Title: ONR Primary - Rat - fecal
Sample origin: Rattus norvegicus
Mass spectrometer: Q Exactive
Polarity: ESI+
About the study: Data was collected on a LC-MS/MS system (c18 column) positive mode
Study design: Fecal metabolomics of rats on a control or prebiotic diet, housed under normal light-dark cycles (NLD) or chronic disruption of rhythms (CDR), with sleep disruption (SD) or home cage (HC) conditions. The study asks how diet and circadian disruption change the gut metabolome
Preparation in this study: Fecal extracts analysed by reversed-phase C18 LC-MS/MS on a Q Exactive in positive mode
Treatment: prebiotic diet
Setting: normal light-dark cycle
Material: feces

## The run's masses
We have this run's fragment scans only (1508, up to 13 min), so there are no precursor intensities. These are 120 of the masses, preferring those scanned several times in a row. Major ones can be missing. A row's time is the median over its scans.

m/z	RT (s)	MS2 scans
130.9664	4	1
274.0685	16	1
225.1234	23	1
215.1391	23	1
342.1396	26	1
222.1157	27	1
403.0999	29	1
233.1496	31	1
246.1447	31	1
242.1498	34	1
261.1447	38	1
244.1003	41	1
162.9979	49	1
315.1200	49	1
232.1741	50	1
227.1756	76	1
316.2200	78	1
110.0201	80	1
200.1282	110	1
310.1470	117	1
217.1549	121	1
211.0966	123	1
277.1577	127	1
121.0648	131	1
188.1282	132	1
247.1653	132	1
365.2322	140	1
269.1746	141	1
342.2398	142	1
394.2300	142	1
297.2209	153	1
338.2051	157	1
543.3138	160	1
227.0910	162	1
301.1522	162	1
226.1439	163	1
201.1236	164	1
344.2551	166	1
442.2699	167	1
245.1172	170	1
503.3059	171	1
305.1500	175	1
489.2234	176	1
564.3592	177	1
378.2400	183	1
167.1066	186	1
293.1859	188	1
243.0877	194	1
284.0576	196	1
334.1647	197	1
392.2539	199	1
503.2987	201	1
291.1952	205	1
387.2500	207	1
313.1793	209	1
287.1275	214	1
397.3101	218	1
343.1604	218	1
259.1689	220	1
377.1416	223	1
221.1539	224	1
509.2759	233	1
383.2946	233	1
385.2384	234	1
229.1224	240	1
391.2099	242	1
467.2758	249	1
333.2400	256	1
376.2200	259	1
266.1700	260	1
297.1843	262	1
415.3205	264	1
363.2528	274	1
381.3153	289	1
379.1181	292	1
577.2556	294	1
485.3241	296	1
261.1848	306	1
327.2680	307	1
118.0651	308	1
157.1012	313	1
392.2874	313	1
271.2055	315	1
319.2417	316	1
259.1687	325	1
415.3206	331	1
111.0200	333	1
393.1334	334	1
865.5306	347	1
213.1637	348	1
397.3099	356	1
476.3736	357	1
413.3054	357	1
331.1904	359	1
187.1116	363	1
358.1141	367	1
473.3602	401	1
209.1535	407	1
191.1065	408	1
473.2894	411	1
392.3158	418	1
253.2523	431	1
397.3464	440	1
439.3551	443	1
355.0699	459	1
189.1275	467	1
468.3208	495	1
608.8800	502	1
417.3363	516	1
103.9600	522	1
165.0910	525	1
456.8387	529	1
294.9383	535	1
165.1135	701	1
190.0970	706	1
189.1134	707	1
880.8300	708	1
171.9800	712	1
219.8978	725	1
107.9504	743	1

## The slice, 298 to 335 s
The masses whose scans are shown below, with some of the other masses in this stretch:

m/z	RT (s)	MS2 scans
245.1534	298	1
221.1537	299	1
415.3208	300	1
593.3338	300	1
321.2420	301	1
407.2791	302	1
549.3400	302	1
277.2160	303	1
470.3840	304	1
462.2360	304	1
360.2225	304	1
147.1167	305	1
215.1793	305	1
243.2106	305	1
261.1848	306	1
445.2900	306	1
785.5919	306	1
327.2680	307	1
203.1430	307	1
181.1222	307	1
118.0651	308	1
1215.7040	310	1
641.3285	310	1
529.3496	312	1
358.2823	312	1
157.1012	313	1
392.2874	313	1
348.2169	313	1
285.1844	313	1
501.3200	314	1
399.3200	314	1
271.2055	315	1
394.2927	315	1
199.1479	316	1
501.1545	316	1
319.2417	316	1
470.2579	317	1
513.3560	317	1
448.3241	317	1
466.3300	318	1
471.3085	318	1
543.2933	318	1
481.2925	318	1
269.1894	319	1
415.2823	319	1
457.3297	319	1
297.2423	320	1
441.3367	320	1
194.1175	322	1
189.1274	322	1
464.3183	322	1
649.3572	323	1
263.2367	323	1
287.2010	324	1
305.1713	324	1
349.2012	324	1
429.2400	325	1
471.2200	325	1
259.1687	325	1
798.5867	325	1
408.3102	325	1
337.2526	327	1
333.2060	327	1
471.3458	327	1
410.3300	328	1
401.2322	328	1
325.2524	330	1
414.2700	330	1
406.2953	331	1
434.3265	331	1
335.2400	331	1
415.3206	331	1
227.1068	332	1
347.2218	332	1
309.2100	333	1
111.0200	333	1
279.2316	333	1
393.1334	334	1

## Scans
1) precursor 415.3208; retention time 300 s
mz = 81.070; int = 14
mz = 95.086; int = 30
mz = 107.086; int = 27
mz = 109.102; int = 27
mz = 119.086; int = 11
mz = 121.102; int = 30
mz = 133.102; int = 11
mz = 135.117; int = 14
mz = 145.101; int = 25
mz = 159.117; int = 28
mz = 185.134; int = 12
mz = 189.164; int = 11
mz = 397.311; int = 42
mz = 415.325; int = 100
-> Level 3: related to the [M+H-H2O]+ ion of Methyl Deoxycholate, COC(=O)CCC(C)C1CCC2C3CCC4CC(O)CCC4(C)C3CC(O)C12C, with +C2H2 (+26.0157 Da). That gives C27H43O3+. Treat the relationship as a lead only.
Peak formulas, by exact mass:
81.070 C6H9+
95.086 C7H11+
107.086 C8H11+
109.102 C8H13+
119.086 C9H11+
121.102 C9H13+
133.102 C10H13+
135.117 C10H15+
145.101 C11H13+
159.117 C12H15+
185.134 C14H17+
189.164 C14H21+
397.311 C27H41O2+ (loss of H2O)
415.325 C27H43O3+ precursor

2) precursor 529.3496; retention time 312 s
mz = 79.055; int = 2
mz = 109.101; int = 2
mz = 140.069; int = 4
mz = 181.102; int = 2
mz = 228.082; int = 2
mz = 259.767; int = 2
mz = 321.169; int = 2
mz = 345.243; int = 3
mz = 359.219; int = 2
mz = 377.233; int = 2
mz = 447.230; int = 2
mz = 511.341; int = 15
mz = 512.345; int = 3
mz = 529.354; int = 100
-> Best ion formula, uncertain: C30H50NaO6+. Confidence 0.86.
Peak formulas, by exact mass:
79.055 C6H7+
109.101 C8H13+
181.102 C14H13+
345.243 C22H33O3+ (loss of C8H17NaO3)
359.219 C20H32NaO4+ (loss of C10H18O2)
377.233 C22H33O5+ (loss of C8H17NaO)
511.341 C30H48NaO5+ (loss of H2O)
529.354 C30H50NaO6+ precursor

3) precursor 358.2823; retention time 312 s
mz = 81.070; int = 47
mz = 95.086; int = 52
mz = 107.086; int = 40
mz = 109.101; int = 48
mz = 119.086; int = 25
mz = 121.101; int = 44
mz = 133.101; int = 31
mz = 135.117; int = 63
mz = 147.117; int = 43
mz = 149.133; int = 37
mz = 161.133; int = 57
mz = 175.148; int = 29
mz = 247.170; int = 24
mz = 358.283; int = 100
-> Fragments with one fitting formula: 161.133 C12H17+, 149.133 C11H17+, 147.117 C11H15+, 135.117 C10H15+, 133.101 C10H13+, 121.101 C9H13+, 119.086 C9H11+, 109.101 C8H13+, 107.086 C8H11+, 95.086 C7H11+, 81.070 C6H9+. Formula: undetermined. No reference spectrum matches.

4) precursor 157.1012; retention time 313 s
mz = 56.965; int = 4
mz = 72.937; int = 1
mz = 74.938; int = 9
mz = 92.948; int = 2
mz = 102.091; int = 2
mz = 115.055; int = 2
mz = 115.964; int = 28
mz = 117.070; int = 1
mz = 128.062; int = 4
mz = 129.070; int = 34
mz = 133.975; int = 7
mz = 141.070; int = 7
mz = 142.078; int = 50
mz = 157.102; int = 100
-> Best ion formula, uncertain: C12H13+. Confidence 0.57.
Peak formulas, by exact mass:
129.070 C10H9+ (loss of C2H4)
141.070 C11H9+ (loss of CH4)
142.078 C11H10+•
157.102 C12H13+ precursor

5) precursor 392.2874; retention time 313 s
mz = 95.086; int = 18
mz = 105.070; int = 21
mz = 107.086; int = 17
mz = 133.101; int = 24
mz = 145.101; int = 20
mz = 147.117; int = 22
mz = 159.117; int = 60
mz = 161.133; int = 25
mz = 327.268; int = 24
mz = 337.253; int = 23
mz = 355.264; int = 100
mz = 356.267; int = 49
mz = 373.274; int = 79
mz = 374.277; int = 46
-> Likely formula C24H38O4 ([M+H]+, ion C24H39O4+). Confidence 0.76. Likely class: Steroids and steroid derivatives. The selected precursor is its M+1 isotope peak.

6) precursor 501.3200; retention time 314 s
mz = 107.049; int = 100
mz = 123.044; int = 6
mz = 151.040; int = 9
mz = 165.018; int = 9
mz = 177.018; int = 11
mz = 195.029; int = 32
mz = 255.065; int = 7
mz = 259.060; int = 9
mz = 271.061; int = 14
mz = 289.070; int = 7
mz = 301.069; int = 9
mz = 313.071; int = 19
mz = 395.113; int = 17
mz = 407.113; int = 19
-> Fragments with one fitting formula: 123.044 C7H7O2+, 107.049 C7H7O+. Formula candidates: C30H45O6+, score 0.27. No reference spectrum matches.

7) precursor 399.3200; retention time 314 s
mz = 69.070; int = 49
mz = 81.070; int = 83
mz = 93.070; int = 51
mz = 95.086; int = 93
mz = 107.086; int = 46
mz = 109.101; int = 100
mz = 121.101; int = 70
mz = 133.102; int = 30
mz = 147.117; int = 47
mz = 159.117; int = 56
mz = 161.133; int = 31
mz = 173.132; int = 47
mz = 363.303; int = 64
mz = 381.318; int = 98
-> Fragments with one fitting formula: 161.133 C12H17+, 159.117 C12H15+, 147.117 C11H15+, 133.102 C10H13+, 121.101 C9H13+, 109.101 C8H13+, 107.086 C8H11+, 95.086 C7H11+, 93.070 C7H9+, 81.070 C6H9+, 69.070 C5H9+. Formula: undetermined. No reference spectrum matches.

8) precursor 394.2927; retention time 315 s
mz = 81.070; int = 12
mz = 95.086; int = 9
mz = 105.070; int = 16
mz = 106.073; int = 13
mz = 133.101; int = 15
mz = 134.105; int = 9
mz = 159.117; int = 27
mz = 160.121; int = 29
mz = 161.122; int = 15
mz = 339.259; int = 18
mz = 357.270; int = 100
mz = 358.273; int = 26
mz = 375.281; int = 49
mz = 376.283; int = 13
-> Fragments with one fitting formula: 159.117 C12H15+, 133.101 C10H13+, 105.070 C8H9+, 95.086 C7H11+, 81.070 C6H9+. Formula: undetermined. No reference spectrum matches.

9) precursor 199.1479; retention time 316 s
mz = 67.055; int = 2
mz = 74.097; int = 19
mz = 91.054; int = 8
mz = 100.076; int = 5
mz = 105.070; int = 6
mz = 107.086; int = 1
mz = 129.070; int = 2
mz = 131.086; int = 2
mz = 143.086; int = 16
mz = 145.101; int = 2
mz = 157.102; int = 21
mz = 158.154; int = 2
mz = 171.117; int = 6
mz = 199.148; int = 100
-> Best ion formula, uncertain: C15H19+. Confidence 0.64.
Peak formulas, by exact mass:
67.055 C5H7+ (loss of C10H12)
91.054 C7H7+ (loss of C8H12)
105.070 C8H9+ (loss of C7H10)
107.086 C8H11+ (loss of C7H8)
129.070 C10H9+ (loss of C5H10)
131.086 C10H11+ (loss of C5H8)
143.086 C11H11+ (loss of C4H8)
145.101 C11H13+ (loss of C4H6)
157.102 C12H13+ (loss of C3H6)
171.117 C13H15+ (loss of C2H4)
199.148 C15H19+ precursor

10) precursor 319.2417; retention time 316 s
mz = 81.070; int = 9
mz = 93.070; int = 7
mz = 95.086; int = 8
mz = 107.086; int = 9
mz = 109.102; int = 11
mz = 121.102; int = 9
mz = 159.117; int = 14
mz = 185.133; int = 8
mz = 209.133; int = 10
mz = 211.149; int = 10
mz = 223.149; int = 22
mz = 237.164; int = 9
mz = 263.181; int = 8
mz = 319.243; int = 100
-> Best ion formula, uncertain: C24H31+. A better scan would help confirm this. Confidence 0.85.
Peak formulas, by exact mass:
81.070 C6H9+
93.070 C7H9+
95.086 C7H11+
107.086 C8H11+
109.102 C8H13+
121.102 C9H13+ (loss of C15H18)
159.117 C12H15+ (loss of C12H16)
185.133 C14H17+ (loss of C10H14)
209.133 C16H17+ (loss of C8H14)
211.149 C16H19+ (loss of C8H12)
223.149 C17H19+ (loss of C7H12)
237.164 C18H21+ (loss of C6H10)
263.181 C20H23+ (loss of C4H8)
319.243 C24H31+ precursor

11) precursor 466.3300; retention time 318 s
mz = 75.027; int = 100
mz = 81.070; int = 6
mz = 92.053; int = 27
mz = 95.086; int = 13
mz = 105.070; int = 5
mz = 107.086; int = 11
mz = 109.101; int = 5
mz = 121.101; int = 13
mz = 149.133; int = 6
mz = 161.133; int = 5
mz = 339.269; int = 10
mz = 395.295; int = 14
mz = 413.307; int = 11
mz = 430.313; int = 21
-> Fragments with one fitting formula: 161.133 C12H17+, 149.133 C11H17+, 121.101 C9H13+, 109.101 C8H13+, 107.086 C8H11+, 105.070 C8H9+, 95.086 C7H11+, 81.070 C6H9+. Formula: undetermined. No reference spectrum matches.

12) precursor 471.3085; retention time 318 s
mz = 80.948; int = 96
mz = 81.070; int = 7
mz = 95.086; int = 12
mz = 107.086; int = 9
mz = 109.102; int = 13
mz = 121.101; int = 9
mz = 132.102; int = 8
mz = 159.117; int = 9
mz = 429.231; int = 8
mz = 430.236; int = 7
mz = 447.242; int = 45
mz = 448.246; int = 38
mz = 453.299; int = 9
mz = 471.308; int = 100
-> Likely formula C27H44O5 ([M+Na]+, ion C27H44NaO5+). Some main peaks are unassigned, so the spectrum may be mixed.

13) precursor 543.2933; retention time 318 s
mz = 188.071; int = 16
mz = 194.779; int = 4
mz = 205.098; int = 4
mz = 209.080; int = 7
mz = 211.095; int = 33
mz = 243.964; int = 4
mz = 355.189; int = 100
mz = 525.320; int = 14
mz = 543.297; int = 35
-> Likely formula C29H44O8 ([M+Na]+, ion C29H44NaO8+). A better scan would help confirm this. Confidence 0.83.
Peak formulas, by exact mass:
209.080 C9H14NaO4+
211.095 C9H16NaO4+
355.189 C20H28NaO4+ (loss of C9H16O4)
543.297 C29H44NaO8+ precursor

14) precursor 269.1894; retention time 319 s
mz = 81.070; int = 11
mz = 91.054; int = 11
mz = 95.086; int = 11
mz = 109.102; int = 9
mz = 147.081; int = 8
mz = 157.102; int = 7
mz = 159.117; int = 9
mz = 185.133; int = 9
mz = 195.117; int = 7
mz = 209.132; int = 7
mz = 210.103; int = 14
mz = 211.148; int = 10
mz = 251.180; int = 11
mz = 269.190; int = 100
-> Best ion formula, uncertain: C19H25O+. Confidence 0.84.
Peak formulas, by exact mass:
81.070 C6H9+ (loss of C13H16O)
91.054 C7H7+ (loss of C12H18O)
95.086 C7H11+ (loss of C12H14O)
109.102 C8H13+ (loss of C11H12O)
147.081 C10H11O+ (loss of C9H14)
159.117 C12H15+ (loss of C7H10O)
185.133 C14H17+ (loss of C5H8O)
195.117 C15H15+ (loss of C4H10O)
209.132 C16H17+ (loss of C3H8O)
211.148 C16H19+ (loss of C3H6O)
251.180 C19H23+ (loss of H2O)
269.190 C19H25O+ precursor

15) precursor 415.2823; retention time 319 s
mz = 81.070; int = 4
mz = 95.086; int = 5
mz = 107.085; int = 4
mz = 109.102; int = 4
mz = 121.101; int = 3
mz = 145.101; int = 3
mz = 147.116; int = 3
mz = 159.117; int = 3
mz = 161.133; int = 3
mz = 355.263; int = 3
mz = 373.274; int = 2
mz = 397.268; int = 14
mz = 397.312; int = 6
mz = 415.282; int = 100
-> Likely formula C24H40O4 ([M+Na]+, ion C24H40NaO4+). Confidence 0.86. Likely class: Steroids and steroid derivatives.
Peak formulas, by exact mass:
81.070 C6H9+
95.086 C7H11+
107.085 C8H11+
109.102 C8H13+
121.101 C9H13+
145.101 C11H13+
147.116 C11H15+
159.117 C12H15+
161.133 C12H17+
355.263 C24H35O2+
373.274 C24H37O3+
415.282 C24H40NaO4+ precursor
Ranked candidates for C24H40O4 [M+Na]+:
11% Isodeoxycholic acid, CC(CCC(=O)O)C1CCC2C3C(O)CC4CCCCC4(C)C3CC(O)C12C
7% Deoxycholic acid, CC(CCC(=O)O)C1CCC2C3CCC4CC(O)CCC4(C)C3CC(O)C12C
6% 3alpha,7alpha,12alpha-Trihydroxy-5beta-cholan-24-al, CC(CCC=O)C1CCC2C3C(O)CC4CC(O)CCC4(C)C3CC(O)C12C
5% CC(CCC(=O)O)C1CCC2C3CCC4CC(O)CCC4(C)C3C(O)CC12C
5% Avideoxycholic acid, CC(CCC(=O)O)C1C(O)CC2C3CCC4CC(O)CCC4(C)C3CCC21C
66% other

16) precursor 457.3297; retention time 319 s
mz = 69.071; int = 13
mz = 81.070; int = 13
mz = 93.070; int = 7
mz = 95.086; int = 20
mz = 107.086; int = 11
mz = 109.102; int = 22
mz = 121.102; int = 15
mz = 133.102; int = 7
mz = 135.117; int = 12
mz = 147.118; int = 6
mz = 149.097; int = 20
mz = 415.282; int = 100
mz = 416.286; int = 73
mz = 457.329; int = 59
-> Best ion formula, uncertain: C27H46NaO4+. Confidence 0.58.
Peak formulas, by exact mass:
69.071 C5H9+
81.070 C6H9+
93.070 C7H9+
95.086 C7H11+
107.086 C8H11+
109.102 C8H13+
121.102 C9H13+
133.102 C10H13+
135.117 C10H15+
147.118 C11H15+
149.097 C10H13O+
415.282 C24H40NaO4+ (loss of C3H6)
457.329 C27H46NaO4+ precursor
Ranked candidates for C27H46O4 [M+Na]+:
4% CC(C)OC1CC2CC(O)CCC2(C)C2CCC3(C)C(C(C)CCC(=O)O)CCC3C12
3% CC(C)OC(=O)CCC(C)C1CCC2C3C(O)CC4CC(O)CCC4(C)C3CCC12C
3% CC(C)OC(=O)CCC(C)C1CCC2C3CCC4CC(O)CCC4(C)C3CC(O)C12C (in silico)
90% other

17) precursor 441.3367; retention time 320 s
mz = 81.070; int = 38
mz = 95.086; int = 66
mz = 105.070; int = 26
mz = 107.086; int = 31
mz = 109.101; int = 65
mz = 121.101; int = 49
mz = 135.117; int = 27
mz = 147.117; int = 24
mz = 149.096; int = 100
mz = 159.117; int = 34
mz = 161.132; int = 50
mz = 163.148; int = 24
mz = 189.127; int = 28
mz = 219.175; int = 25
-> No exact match. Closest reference: Trametenolic acid, CC(C)=CCCC(C(=O)O)C1CCC2(C)C3=C(CCC12C)C1(C)CCC(O)C(C)(C)C1CC3 ([M+H-H2O]+ 439.3571), shifted by +1.9793 (+O -CH2). Ion formula C29H45O3+. The formula is firmer than the structure.
Peak formulas, by exact mass:
81.070 C6H9+
95.086 C7H11+
105.070 C8H9+
107.086 C8H11+
109.101 C8H13+
121.101 C9H13+
135.117 C10H15+
147.117 C11H15+
149.096 C10H13O+
159.117 C12H15+
161.132 C12H17+
189.127 C13H17O+

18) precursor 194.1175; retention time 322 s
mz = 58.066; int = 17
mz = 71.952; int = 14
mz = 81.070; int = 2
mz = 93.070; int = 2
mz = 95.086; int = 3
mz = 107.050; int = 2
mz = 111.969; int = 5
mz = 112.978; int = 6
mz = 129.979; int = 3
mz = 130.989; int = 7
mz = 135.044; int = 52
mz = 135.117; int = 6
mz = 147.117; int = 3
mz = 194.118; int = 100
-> Likely formula C11H16NO2 ([M]+, ion C11H16NO2+). Confidence 0.79.
Peak formulas, by exact mass:
58.066 C3H8N+ (loss of C8H8O2)
95.086 C7H11+ (loss of C4H5NO2)
135.044 C8H7O2+ (loss of C3H9N)
135.117 C10H15+ (loss of CHNO2)
194.118 C11H16NO2+ precursor
Ranked candidates for C11H16NO2 [M]+:
48% (4-carboxyphenyl)methyl-trimethylazanium, C[N+](C)(C)Cc1ccc(C(=O)O)cc1
3% (3-carboxyphenyl)methyl-trimethylazanium, C[N+](C)(C)Cc1cccc(C(=O)O)c1
49% other

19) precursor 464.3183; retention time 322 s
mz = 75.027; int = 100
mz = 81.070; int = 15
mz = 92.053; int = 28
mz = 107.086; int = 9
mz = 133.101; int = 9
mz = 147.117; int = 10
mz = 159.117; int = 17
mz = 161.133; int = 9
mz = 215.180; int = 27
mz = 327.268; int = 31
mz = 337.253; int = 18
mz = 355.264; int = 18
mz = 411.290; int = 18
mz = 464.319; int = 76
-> Best ion formula, uncertain: C27H46NO3S+. Confidence 0.72.
Peak formulas, by exact mass:
75.027 C3H7S+
81.070 C6H9+
92.053 C3H10NS+
107.086 C8H11+
133.101 C10H13+
147.117 C11H15+
159.117 C12H15+
161.133 C12H17+
215.180 C16H23+
327.268 C23H35O+ (loss of C4H11NO2S)
337.253 C24H33O+
355.264 C24H35O2+
464.319 C27H46NO3S+ precursor
Ranked candidates for C27H45NO3S [M+H]+:
12% CSCCNC(=O)CCC(C)C1CCC2C3CCC4CC(O)CCC4(C)C3CC(=O)C12C (in silico)
88% other

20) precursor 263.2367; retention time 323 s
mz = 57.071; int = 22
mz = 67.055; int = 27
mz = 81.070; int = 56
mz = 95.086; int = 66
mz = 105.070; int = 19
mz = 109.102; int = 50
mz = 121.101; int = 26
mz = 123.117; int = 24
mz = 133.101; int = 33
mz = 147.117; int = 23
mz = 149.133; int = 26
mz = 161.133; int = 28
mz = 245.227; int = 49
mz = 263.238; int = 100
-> The ion is C18H31O+. Confidence 1.00. Likely class: Fatty Acyls.
Peak formulas, by exact mass:
57.071 C4H9+
67.055 C5H7+ (loss of C13H24O)
81.070 C6H9+ (loss of C12H22O)
95.086 C7H11+ (loss of C11H20O)
105.070 C8H9+ (loss of C10H22O)
109.102 C8H13+ (loss of C10H18O)
121.101 C9H13+ (loss of C9H18O)
123.117 C9H15+ (loss of C9H16O)
133.101 C10H13+ (loss of C8H18O)
147.117 C11H15+ (loss of C7H16O)
149.133 C11H17+ (loss of C7H14O)
161.133 C12H17+ (loss of C6H14O)
245.227 C18H29+ (loss of H2O)
263.238 C18H31O+ precursor

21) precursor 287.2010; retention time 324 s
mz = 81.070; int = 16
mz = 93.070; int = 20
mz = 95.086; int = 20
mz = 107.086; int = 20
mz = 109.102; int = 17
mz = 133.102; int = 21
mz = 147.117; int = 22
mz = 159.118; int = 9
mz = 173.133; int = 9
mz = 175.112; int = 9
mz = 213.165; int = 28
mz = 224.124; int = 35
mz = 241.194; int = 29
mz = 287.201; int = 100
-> The ion is C19H27O2+. Confidence 0.99.
Peak formulas, by exact mass:
81.070 C6H9+
93.070 C7H9+ (loss of C12H18O2)
95.086 C7H11+ (loss of C12H16O2)
107.086 C8H11+ (loss of C11H16O2)
109.102 C8H13+ (loss of C11H14O2)
133.102 C10H13+ (loss of C9H14O2)
147.117 C11H15+ (loss of C8H12O2)
159.118 C12H15+ (loss of C7H12O2)
173.133 C13H17+ (loss of C6H10O2)
175.112 C12H15O+ (loss of C7H12O)
213.165 C16H21+ (loss of C3H6O2)
241.194 C18H25+ (loss of CH2O2)
287.201 C19H27O2+ precursor

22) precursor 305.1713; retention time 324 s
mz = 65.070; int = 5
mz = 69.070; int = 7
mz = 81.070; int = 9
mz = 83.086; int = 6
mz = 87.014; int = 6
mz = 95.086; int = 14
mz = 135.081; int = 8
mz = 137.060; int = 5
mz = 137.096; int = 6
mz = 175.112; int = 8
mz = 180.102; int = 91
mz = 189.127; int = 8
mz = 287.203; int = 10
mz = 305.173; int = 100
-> Fragments with one fitting formula: 137.096 C9H13O+, 135.081 C9H11O+, 95.086 C7H11+, 83.086 C6H11+, 81.070 C6H9+, 69.070 C5H9+. Formula candidates: C13H25N2O6+, score 0.13. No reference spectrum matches.

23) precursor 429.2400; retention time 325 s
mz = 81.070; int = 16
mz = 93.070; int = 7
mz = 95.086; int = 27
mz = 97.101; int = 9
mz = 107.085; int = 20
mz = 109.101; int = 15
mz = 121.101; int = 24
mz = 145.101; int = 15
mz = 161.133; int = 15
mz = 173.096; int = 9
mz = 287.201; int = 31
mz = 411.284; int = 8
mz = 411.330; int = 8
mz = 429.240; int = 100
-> Formula candidates: C22H38O6P+, score 0.71. If right, neutral C22H37O6P, [M+H]+. If C22H38O6P+: fragment formulas: 287.201 C19H27O2+, 173.096 C12H13O+, 161.133 C12H17+, 145.101 C11H13+, 121.101 C9H13+, 109.101 C8H13+, 107.085 C8H11+, 97.101 C7H13+, 95.086 C7H11+, 93.070 C7H9+, 81.070 C6H9+. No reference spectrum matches. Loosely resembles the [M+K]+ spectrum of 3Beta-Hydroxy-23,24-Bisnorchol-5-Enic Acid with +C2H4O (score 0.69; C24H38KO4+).

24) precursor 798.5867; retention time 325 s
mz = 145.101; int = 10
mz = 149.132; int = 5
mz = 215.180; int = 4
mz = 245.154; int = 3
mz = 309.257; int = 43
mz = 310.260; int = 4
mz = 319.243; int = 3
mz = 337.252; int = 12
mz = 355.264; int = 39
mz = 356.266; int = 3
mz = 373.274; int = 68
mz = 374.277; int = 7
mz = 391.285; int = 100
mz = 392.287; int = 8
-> [2M+NH4]+ of C24H38O4; probably 12-Ketolithocholic acid, CC(CCC(=O)O)C1CCC2C3CCC4CC(O)CCC4(C)C3CC(=O)C12C or a near isomer. Confidence 0.74. Likely class: Steroids and steroid derivatives. This ion alone may not settle the call.
Peak formulas, by exact mass:
145.101 C11H13+
149.132 C11H17+
215.180 C16H23+
309.257 C23H33+
337.252 C24H33O+
355.264 C24H35O2+
373.274 C24H37O3+
391.285 C24H39O4+

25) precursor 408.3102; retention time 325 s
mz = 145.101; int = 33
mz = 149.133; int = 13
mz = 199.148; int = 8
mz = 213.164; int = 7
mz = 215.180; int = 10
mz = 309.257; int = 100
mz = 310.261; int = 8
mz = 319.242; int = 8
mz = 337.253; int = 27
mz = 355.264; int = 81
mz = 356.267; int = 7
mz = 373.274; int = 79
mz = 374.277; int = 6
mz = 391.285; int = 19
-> Comes out with scan 24, and the two masses fit one molecule, C24H38O4, as [2M+NH4]+ there and [M+NH4]+ here. Formula C24H38O4, ion [M+NH4]+. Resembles 12-Ketolithocholic acid (CC(CCC(=O)O)C1CCC2C3CCC4CC(O)CCC4(C)C3CC(=O)C12C) but not peak for peak; possibly an isomer. Compound class: Lipids and lipid-like molecules > Steroids and steroid derivatives.
Peak formulas, by exact mass:
145.101 C11H13+
149.133 C11H17+
199.148 C15H19+
213.164 C16H21+
215.180 C16H23+ (loss of C8H19NO4)
309.257 C23H33+
337.253 C24H33O+
355.264 C24H35O2+ (loss of 2 H2O + NH3)
373.274 C24H37O3+ (loss of H2O + NH3)
391.285 C24H39O4+ (loss of NH3)

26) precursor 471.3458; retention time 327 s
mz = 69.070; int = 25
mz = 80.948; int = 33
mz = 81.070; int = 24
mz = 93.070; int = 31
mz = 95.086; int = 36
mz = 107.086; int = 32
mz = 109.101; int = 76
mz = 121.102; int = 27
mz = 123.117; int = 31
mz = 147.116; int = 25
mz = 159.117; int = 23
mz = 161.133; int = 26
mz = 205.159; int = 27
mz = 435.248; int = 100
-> Likely formula C30H46O4 ([M+H]+, ion C30H47O4+). Confidence 0.85.
Peak formulas, by exact mass:
69.070 C5H9+
81.070 C6H9+
93.070 C7H9+
95.086 C7H11+
107.086 C8H11+
109.101 C8H13+
121.102 C9H13+
123.117 C9H15+
147.116 C11H15+
159.117 C12H15+
161.133 C12H17+
205.159 C14H21O+
Ranked candidates for C30H46O4 [M+H]+:
28% enoxolone, CC1(C(=O)O)CCC2(C)CCC3(C)C(=CC(=O)C4C5(C)CCC(O)C(C)(C)C5CCC43C)C2C1
15% 11-Keto-beta-boswellic acid, CC1CCC2(C)CCC3(C)C(=C2C1C)CC(=O)C1C2(C)CCC(O)C(C)(C(=O)O)C2CCC13C
10% C=C(C)C1CCC2(C(=O)O)CCC3(C)C(CCC4C5(C)CCC(=O)C(C)(C)C5C(O)CC43C)C12
4% CC1CCCC2(C)CCC3(C)C(=CC(=O)C4C5(C)CCC(O)C(C)(C(=O)O)C5CCC43C)C12C
43% other

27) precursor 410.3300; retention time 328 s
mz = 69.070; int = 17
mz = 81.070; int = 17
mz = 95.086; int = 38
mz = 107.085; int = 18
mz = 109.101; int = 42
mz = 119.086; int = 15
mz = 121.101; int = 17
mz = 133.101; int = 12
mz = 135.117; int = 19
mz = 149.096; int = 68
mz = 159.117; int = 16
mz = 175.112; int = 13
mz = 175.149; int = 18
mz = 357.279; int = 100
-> Fragments with one fitting formula: 159.117 C12H15+, 149.096 C10H13O+, 135.117 C10H15+, 133.101 C10H13+, 121.101 C9H13+, 119.086 C9H11+, 109.101 C8H13+, 107.085 C8H11+, 95.086 C7H11+, 81.070 C6H9+, 69.070 C5H9+. Formula: undetermined. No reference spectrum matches.

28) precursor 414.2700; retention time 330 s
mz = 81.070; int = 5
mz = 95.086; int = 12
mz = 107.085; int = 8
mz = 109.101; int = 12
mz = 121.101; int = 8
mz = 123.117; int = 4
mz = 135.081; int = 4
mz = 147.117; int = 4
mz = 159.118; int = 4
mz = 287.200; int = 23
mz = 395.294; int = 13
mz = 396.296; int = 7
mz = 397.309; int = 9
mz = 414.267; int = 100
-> Fragments with one fitting formula: 147.117 C11H15+, 135.081 C9H11O+, 123.117 C9H15+, 121.101 C9H13+, 109.101 C8H13+, 107.085 C8H11+, 95.086 C7H11+, 81.070 C6H9+. Formula: undetermined. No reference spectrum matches.

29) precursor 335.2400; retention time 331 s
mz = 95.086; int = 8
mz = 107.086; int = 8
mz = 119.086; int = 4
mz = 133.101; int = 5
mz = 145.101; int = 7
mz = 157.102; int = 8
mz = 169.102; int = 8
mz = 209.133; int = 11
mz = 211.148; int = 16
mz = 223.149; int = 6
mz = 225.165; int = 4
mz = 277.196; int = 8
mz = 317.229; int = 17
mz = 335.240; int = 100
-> Fragments with one fitting formula: 145.101 C11H13+, 133.101 C10H13+, 119.086 C9H11+, 107.086 C8H11+, 95.086 C7H11+. Formula: undetermined. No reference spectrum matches.

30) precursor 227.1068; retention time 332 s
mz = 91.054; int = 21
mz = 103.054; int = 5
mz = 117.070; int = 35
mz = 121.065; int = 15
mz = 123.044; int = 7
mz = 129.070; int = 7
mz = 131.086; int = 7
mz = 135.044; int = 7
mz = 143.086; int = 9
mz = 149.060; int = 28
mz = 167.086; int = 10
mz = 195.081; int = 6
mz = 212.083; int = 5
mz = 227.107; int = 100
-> Tentatively Pinosylvin methyl ether, COc1cc(O)cc(C=Cc2ccccc2)c1 (C15H14O2, [M+H]+). Confidence 0.65. Likely class: Stilbenes.
Peak formulas, by exact mass:
91.054 C7H7+ (loss of C8H8O2)
103.054 C8H7+ (loss of C7H8O2)
117.070 C9H9+ (loss of C6H6O2)
121.065 C8H9O+ (loss of C7H6O)
123.044 C7H7O2+ (loss of C8H8)
129.070 C10H9+ (loss of C5H6O2)
131.086 C10H11+ (loss of C5H4O2)
135.044 C8H7O2+ (loss of C7H8)
143.086 C11H11+ (loss of C4H4O2)
149.060 C9H9O2+ (loss of C6H6)
167.086 C13H11+ (loss of C2H4O2)
195.081 C14H11O+ (loss of CH4O)
212.083 C14H12O2+•
227.107 C15H15O2+ precursor
Ranked candidates for C15H14O2 [M+H]+:
65% Pinosylvin methyl ether, COc1cc(O)cc(C=Cc2ccccc2)c1
4% C=C1C(OC)=CC(=O)C1C=Cc1ccccc1
3% 5-methoxy-2-[(E)-2-phenylethenyl]phenol, COc1ccc(C=Cc2ccccc2)c(O)c1
28% other

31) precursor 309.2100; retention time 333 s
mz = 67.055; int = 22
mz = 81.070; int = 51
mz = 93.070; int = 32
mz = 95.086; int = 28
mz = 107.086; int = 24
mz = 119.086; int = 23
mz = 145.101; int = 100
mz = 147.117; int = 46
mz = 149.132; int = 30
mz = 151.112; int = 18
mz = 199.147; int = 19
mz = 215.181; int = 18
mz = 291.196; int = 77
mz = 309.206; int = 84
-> Fragments with one fitting formula: 149.132 C11H17+, 147.117 C11H15+, 145.101 C11H13+, 119.086 C9H11+, 107.086 C8H11+, 95.086 C7H11+, 93.070 C7H9+, 81.070 C6H9+, 67.055 C5H7+. Formula: undetermined. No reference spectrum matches.

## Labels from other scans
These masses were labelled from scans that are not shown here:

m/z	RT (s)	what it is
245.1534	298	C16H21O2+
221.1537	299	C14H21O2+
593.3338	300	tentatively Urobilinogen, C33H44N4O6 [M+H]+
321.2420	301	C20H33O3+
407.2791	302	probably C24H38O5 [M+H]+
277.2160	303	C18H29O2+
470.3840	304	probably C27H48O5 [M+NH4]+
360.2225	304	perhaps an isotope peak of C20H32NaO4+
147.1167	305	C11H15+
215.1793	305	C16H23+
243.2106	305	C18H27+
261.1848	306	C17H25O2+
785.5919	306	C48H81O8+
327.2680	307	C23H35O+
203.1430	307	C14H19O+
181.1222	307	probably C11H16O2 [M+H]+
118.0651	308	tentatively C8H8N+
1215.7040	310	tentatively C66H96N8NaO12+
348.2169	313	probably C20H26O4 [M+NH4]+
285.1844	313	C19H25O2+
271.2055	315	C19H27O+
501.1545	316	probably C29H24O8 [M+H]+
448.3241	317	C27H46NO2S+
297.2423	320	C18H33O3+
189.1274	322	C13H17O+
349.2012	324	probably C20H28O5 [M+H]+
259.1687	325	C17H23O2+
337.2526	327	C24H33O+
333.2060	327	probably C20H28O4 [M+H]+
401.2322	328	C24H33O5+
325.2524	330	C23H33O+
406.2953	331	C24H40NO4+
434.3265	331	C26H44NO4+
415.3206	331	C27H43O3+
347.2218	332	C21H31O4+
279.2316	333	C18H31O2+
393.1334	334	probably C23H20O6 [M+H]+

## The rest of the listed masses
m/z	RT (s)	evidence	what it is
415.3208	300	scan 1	C27H43O3+
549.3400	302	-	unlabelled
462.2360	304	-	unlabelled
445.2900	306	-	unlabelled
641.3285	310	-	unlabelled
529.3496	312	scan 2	tentatively C30H50NaO6+
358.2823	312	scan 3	unlabelled
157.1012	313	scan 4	tentatively C12H13+
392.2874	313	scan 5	perhaps an isotope peak of C24H39O4+
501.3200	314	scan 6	unlabelled
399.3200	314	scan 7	unlabelled
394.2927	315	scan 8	unlabelled
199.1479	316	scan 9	tentatively C15H19+
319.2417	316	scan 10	tentatively C24H31+
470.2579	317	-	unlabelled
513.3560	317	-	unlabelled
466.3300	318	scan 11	unlabelled
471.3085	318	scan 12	probably C27H44O5 [M+Na]+ (the spectrum may be mixed)
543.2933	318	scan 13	probably C29H44O8 [M+Na]+
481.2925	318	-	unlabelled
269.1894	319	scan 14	tentatively C19H25O+
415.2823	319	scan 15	probably C24H40O4 [M+Na]+
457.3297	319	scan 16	tentatively C27H46NaO4+
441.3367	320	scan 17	C29H45O3+
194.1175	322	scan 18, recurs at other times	probably C11H16NO2 [M]+ (perhaps background, or a peak's tail)
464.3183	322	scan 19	tentatively C27H46NO3S+
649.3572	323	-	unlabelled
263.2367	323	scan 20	C18H31O+
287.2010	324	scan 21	C19H27O2+
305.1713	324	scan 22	unlabelled
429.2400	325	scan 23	unlabelled
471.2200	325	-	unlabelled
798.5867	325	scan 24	likely 12-Ketolithocholic acid or an isomer, C24H38O4 [2M+NH4]+
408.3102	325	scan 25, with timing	probably [M+NH4]+ of the molecule that gives 798.5867 (likely 12-Ketolithocholic acid or an isomer)
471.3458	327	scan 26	probably C30H46O4 [M+H]+
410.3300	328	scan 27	unlabelled
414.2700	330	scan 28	unlabelled
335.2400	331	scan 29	unlabelled
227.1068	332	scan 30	tentatively Pinosylvin methyl ether, C15H14O2 [M+H]+
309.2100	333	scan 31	unlabelled
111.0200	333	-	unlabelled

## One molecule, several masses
- At 325 s, 2 masses probably come from one molecule, likely 12-Ketolithocholic acid or an isomer (C24H38O4): 798.5867 [2M+NH4]+ and 408.3102 [M+NH4]+.